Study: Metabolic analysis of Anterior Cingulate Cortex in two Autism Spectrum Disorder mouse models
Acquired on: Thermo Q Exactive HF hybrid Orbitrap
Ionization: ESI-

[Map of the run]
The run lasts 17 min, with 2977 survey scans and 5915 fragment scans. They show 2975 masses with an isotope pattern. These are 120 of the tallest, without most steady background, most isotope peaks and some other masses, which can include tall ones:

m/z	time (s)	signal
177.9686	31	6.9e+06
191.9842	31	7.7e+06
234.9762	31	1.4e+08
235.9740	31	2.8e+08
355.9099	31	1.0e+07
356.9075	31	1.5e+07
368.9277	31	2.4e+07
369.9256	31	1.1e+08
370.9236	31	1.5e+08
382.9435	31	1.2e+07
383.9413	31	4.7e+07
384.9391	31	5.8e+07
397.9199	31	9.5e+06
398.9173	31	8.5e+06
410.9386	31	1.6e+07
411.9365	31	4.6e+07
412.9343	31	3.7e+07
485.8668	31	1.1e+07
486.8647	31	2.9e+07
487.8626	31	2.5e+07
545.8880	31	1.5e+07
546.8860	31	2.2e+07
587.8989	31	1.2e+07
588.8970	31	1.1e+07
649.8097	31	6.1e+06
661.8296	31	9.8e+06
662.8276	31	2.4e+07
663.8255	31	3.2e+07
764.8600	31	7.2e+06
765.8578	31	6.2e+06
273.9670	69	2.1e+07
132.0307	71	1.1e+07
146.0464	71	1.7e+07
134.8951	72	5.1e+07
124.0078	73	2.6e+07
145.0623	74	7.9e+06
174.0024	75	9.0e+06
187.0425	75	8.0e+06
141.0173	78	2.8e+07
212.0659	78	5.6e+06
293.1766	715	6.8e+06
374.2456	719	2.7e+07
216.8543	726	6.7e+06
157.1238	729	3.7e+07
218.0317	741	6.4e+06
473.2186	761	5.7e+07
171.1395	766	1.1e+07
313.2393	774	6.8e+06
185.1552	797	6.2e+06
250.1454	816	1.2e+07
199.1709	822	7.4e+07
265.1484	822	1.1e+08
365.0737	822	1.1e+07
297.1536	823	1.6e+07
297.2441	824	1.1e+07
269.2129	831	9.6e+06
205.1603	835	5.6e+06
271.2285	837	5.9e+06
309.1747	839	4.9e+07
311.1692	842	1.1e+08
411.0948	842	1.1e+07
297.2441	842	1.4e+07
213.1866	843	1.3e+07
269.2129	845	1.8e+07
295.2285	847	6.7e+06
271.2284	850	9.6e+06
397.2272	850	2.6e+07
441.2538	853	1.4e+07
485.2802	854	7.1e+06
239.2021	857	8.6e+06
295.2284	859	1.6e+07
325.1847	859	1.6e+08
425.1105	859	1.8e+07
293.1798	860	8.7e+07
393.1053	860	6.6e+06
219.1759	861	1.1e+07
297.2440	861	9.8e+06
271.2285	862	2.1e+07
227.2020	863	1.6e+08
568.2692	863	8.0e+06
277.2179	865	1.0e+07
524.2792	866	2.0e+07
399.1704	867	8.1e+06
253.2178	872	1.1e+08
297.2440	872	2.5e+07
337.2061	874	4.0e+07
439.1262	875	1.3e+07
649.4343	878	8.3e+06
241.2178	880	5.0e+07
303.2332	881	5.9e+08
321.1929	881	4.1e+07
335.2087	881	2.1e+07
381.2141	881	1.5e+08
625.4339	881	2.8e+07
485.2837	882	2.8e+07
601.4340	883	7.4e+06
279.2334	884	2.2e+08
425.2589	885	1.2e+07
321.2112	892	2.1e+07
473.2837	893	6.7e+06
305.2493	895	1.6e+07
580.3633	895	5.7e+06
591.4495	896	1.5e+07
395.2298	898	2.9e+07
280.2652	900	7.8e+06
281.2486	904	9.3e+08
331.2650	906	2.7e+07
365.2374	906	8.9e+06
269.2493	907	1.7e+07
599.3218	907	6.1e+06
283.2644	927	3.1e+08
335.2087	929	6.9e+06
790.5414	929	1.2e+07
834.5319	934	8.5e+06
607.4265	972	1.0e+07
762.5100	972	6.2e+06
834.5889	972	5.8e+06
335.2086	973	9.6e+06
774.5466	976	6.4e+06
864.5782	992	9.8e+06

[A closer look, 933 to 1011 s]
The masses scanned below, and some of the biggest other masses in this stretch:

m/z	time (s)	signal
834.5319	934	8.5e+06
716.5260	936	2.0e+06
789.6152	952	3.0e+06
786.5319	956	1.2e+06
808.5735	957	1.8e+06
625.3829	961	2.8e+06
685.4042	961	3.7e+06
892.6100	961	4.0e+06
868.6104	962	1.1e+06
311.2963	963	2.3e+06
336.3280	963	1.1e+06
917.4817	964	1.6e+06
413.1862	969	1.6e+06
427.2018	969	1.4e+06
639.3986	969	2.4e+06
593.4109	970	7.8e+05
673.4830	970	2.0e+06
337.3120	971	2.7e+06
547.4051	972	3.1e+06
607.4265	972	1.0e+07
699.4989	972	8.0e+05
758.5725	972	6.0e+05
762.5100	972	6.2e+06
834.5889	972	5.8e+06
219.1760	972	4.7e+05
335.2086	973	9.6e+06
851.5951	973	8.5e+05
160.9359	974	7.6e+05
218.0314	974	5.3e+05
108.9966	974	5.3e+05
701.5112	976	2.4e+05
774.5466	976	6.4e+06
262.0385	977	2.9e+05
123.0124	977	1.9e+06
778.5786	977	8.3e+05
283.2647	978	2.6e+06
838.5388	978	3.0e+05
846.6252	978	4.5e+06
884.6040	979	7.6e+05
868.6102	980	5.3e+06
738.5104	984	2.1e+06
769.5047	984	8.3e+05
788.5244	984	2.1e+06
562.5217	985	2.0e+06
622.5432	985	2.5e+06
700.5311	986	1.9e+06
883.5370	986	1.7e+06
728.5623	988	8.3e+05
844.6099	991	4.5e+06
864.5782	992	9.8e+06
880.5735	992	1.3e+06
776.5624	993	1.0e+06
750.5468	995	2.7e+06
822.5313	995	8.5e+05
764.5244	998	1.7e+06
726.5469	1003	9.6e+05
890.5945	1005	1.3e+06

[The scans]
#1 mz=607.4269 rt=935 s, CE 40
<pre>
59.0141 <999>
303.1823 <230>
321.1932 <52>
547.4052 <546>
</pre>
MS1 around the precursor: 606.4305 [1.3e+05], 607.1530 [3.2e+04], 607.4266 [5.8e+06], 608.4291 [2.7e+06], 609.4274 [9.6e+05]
Neutral losses: C2H4O2 to 547.4052. Ranked ion formulas (unconfirmed): C32H63O8S- 0.89. Under C32H63O8S-: fragments: 547.4052 C30H59O6S-, 321.1932 C15H29O7-, 303.1823 C15H27O6-, 59.0141 C2H3O2-. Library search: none.

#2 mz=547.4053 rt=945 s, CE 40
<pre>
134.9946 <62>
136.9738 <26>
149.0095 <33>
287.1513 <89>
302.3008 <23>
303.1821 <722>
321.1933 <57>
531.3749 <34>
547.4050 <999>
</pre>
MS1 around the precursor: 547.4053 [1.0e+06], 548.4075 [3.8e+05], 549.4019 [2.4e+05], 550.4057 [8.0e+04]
Ranked ion formulas (unconfirmed): C30H59O6S- 0.82. Under C30H59O6S-: fragment formulas: 531.3749 C29H55O6S-, 303.1821 C15H27O6-, 287.1513 C14H23O6-, 149.0095 C4H5O6-, 134.9946 C3H3O6-. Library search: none.

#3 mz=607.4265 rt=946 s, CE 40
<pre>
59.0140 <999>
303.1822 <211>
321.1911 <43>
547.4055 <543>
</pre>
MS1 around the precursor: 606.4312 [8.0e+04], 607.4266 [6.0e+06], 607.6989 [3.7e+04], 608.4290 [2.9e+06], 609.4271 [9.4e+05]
Neutral losses: C2H4O2 to 547.4055. Ranked ion formulas (unconfirmed): C32H63O8S- 0.16. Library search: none.

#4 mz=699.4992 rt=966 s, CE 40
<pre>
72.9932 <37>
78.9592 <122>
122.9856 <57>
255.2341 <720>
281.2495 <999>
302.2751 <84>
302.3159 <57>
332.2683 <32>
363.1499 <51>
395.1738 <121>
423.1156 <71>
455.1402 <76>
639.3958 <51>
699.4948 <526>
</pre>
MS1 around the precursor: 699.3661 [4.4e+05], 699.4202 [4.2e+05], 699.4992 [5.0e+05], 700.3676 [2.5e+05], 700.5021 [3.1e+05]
Ion C39H72O8P-, likely [M-H]- of C39H73O8P; structure open. The spectrum may be mixed.
Annotated peaks: 78.9592 = O3P-; 122.9856 = C2H4O4P-; 255.2341 = C16H31O2-; 281.2495 = C18H33O2-; 699.4948 = precursor

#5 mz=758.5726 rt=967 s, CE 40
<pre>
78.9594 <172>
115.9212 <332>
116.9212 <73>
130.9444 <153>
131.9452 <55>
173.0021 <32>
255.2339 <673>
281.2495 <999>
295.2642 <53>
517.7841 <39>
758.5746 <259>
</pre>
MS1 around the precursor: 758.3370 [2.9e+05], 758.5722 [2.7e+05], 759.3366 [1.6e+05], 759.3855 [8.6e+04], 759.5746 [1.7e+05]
Ion C42H81NO8P-, likely [M-H]- of C42H82NO8P; structure open. Class: Glycerophospholipids.
Annotated peaks: 78.9594 = O3P-; 255.2339 = C16H31O2-; 281.2495 = C18H33O2-; 295.2642 = C19H35O2-; 758.5746 = precursor

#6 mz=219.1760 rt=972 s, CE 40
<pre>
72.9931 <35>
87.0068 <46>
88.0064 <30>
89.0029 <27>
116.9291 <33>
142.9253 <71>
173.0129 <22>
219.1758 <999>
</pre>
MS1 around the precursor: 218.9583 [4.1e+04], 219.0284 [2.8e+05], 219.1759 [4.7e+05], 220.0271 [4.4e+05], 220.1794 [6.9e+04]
Ion formula C15H23O-; adduct and structure open.

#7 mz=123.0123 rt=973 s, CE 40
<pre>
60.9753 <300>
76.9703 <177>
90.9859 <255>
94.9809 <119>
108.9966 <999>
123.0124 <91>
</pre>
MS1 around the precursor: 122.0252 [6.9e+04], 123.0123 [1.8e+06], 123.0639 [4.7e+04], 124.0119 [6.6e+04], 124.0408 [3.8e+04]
Best ion formula, uncertain: C3H7O3S-.
Annotated peaks: 60.9753 = CHOS- loss of C2H6O2; 76.9703 = CHO2S- loss of C2H6O; 90.9859 = C2H3O2S- loss of CH4O; 94.9809 = CH3O3S- loss of C2H4; 108.9966 = C2H5O3S- loss of CH2; 123.0124 = precursor

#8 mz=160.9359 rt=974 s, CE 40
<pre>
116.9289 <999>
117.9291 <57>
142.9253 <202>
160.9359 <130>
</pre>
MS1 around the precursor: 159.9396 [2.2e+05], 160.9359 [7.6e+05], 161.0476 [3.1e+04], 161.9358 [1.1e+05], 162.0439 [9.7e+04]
Likely inorganic or metal-containing ion.

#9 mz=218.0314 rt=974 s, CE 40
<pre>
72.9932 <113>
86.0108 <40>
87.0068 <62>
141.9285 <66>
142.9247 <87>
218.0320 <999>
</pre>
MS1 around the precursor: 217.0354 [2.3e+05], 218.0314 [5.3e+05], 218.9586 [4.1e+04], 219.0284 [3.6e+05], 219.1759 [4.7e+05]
Likely inorganic or metal-containing ion. A better scan would help confirm this.

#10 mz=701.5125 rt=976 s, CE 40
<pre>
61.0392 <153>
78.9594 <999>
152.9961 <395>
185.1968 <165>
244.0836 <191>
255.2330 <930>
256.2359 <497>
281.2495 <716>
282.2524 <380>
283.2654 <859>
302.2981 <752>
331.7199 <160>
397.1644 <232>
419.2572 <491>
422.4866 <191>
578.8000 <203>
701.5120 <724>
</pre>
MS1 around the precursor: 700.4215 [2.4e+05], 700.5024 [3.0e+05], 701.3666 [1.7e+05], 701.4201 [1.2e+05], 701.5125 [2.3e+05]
Likely the lipid PA 36:1 (C39H75O8P, [M-H]-). The spectrum may be mixed.
Annotated peaks: 78.9594 = O3P-; 152.9961 = C3H6O5P-; 255.2330 = C16H31O2-; 281.2495 = C18H33O2-; 283.2654 = C18H35O2-; 302.2981 = C22H38-•; 419.2572 = C21H40O6P-; 701.5120 = precursor

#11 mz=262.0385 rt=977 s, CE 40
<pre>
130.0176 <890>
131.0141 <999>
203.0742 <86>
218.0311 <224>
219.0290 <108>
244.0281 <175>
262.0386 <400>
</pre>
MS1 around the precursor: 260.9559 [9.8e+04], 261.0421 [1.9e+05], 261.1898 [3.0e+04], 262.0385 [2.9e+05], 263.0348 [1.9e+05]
Likely metal adduct ion.

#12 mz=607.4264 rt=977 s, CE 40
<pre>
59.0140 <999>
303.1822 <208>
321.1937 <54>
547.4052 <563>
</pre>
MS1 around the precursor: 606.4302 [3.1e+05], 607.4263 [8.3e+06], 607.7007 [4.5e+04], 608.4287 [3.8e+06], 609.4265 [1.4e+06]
Neutral losses: C2H4O2 to 547.4052. No formula scored well. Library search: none.

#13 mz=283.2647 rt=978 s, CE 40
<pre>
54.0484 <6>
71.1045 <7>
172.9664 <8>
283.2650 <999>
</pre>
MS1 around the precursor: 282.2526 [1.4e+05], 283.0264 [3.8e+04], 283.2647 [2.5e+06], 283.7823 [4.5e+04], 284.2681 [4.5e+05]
Best ion formula, uncertain: C18H35O2-. A better scan would help confirm this.

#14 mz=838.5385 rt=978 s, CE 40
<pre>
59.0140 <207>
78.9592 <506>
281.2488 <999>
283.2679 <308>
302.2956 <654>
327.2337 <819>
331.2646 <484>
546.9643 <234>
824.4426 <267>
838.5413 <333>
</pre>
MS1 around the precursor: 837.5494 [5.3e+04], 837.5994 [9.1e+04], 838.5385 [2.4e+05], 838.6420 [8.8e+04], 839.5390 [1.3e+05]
Tentatively the lipid PE 44:10 (C49H78NO8P, [M-H]-). A better scan would help confirm this.
Annotated peaks: 59.0140 = C2H3O2-; 78.9592 = O3P-; 281.2488 = C18H33O2-; 327.2337 = C22H31O2-; 331.2646 = C22H35O2-; 838.5413 = precursor

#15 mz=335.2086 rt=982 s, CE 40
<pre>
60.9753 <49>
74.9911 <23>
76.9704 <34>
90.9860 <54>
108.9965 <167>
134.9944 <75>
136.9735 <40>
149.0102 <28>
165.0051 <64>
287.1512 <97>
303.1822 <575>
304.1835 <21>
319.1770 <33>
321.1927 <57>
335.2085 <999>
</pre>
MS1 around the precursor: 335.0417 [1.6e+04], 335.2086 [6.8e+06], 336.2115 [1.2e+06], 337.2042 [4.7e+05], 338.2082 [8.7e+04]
Neutral losses: CH4O to 303.1822. Ranked ion formulas (unconfirmed): C16H31O7- 0.64. Under C16H31O7-: assigned ions: 321.1927 C15H29O7-, 319.1770 C15H27O7-, 303.1822 C15H27O6-, 287.1512 C14H23O6-, 165.0051 C4H5O7-, 149.0102 C4H5O6-, 134.9944 C3H3O6-. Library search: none.

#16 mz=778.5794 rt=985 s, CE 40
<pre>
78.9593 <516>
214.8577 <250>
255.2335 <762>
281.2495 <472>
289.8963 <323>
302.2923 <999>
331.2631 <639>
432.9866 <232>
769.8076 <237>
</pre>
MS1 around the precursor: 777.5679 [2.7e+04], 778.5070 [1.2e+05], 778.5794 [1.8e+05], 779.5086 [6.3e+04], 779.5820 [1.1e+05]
Best ion formula, uncertain: C45H81NO7P-. A better scan would help confirm this.

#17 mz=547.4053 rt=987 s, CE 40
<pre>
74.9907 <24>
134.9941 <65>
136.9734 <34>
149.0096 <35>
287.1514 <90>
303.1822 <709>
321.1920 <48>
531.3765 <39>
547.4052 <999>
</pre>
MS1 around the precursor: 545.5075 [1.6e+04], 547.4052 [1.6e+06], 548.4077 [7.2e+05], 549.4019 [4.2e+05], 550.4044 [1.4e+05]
Ranked ion formulas (unconfirmed): C30H59O6S- 0.40. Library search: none.

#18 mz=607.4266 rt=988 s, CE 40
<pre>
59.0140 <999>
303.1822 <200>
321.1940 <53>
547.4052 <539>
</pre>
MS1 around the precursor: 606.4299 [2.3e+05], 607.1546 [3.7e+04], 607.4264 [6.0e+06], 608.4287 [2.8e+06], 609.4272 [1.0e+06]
Neutral losses: C2H4O2 to 547.4052. No formula scored well. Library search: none.

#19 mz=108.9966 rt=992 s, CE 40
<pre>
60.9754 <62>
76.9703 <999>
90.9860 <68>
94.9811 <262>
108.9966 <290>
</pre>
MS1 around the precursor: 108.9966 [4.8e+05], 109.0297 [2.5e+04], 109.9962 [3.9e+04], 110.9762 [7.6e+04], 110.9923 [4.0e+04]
This mass peaks at the same time as that of scan 7, whose fragments include this mass, so it may be a piece formed before the scan. Going by this scan only: Ion C2H5O3S-, likely [M-H]- of C2H6O3S; structure open. A better scan would help confirm this.
Ranked candidates for C2H6O3S [M-H]-: C=S(=O)(O)OC: 18%; Methyl methanesulfonate, COS(C)(=O)=O: 4%; not listed: 78%
Annotated peaks: 60.9754 = CHOS- loss of CH4O2; 76.9703 = CHO2S- loss of CH4O; 90.9860 = C2H3O2S- loss of H2O; 94.9811 = CH3O3S- loss of CH2; 108.9966 = precursor

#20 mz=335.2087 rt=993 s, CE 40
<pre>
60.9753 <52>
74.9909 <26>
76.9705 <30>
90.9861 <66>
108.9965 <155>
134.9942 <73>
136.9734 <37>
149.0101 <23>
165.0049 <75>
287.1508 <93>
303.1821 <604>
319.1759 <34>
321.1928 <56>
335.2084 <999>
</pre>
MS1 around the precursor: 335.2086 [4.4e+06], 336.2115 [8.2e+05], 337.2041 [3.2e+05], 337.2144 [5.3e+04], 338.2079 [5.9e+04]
Neutral losses: CH4O to 303.1821. Ranked ion formulas (unconfirmed): C16H31O7- 0.89. Top candidate: [M-H]- of C16H32O7. Under C16H31O7-: peaks explained: 321.1928 C15H29O7-, 303.1821 C15H27O6-, 287.1508 C14H23O6-, 165.0049 C4H5O7-, 134.9942 C3H3O6-. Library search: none.

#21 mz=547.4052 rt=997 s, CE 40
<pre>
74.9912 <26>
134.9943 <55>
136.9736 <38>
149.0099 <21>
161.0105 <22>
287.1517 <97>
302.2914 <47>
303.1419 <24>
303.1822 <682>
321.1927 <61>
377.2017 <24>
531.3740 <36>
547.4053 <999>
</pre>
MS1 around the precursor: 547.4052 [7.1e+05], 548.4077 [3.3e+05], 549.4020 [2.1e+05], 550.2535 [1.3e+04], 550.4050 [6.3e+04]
Ranked ion formulas (unconfirmed): C30H59O6S- 0.28. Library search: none.

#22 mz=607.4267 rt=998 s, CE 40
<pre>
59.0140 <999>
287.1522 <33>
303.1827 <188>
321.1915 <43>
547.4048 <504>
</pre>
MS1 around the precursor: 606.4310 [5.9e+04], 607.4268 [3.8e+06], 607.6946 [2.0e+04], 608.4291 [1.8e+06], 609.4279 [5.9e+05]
Neutral losses: C2H4O2 to 547.4048. No formula scored well. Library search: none.

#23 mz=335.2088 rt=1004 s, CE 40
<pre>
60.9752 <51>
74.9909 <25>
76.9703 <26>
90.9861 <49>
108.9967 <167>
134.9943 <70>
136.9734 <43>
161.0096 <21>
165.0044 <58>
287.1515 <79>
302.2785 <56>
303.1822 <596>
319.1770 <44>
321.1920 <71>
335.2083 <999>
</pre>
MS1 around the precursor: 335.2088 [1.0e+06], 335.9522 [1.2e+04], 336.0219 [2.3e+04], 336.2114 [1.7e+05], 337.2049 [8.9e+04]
Neutral losses: CH4O to 303.1822. Ranked ion formulas (unconfirmed): C16H31O7- 0.81. Top candidate: [M-H]- of C16H32O7. Under C16H31O7-: fragments: 321.1920 C15H29O7-, 319.1770 C15H27O7-, 303.1822 C15H27O6-, 287.1515 C14H23O6-, 165.0044 C4H5O7-, 134.9943 C3H3O6-. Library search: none.

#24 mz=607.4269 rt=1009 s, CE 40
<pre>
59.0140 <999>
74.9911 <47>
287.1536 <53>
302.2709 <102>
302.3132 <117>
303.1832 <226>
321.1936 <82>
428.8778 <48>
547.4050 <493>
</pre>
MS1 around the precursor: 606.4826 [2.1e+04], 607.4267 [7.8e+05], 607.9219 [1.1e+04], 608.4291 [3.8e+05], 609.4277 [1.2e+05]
Neutral losses: C2H4O2 to 547.4050. No formula scored well. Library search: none.

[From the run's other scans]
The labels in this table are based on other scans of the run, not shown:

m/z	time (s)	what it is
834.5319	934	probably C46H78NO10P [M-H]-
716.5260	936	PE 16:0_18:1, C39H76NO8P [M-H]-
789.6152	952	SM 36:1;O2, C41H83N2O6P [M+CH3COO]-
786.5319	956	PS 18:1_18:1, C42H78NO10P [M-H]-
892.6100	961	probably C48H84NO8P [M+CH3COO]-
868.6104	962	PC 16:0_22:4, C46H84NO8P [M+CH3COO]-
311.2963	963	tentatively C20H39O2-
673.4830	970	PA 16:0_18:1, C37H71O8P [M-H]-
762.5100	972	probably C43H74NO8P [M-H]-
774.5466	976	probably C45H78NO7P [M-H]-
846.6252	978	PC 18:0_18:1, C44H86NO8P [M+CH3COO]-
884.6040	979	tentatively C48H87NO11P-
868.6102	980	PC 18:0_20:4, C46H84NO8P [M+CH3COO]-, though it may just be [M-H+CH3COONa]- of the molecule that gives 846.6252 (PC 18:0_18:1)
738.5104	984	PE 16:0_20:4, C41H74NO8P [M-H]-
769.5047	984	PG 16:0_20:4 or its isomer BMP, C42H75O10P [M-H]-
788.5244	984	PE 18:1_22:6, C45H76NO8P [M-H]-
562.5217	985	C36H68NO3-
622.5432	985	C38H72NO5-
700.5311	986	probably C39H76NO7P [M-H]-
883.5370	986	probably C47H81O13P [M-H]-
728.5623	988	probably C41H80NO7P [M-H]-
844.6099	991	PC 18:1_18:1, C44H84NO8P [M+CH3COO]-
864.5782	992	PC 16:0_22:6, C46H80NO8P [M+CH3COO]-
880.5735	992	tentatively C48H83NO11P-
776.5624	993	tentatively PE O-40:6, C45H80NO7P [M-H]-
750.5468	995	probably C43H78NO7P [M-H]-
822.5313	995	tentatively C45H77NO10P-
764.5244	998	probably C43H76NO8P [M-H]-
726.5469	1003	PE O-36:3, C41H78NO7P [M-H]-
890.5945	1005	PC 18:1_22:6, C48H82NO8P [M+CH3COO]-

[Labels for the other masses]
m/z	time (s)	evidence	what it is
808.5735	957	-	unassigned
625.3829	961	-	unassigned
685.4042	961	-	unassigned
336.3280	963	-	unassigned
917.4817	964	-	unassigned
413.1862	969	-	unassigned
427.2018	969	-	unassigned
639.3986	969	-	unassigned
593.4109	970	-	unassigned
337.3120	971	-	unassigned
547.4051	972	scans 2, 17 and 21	unassigned
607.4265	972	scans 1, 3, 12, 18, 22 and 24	unassigned
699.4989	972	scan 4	probably C39H73O8P [M-H]- (the spectrum may be mixed)
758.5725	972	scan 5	probably C42H82NO8P [M-H]-
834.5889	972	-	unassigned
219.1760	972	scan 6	probably C15H23O-
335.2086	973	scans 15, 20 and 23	unassigned
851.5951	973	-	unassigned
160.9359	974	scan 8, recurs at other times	probably an inorganic or metal-containing ion (perhaps background, or a peak's tail)
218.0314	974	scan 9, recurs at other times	probably an inorganic or metal-containing ion (perhaps background, or a peak's tail)
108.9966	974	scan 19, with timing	C2H5O3S-, probably an in-source fragment of the molecule that gives 123.0124 (tentatively C3H7O3S-)
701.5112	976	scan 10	likely PA 36:1, C39H75O8P [M-H]- (the spectrum may be mixed)
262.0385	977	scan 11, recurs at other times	probably a metal adduct ion (perhaps background, or a peak's tail)
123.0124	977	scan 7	tentatively C3H7O3S-
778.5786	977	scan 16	tentatively C45H81NO7P-
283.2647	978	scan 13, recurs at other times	tentatively C18H35O2- (perhaps background, or a peak's tail)
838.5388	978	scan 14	tentatively PE 44:10, C49H78NO8P [M-H]-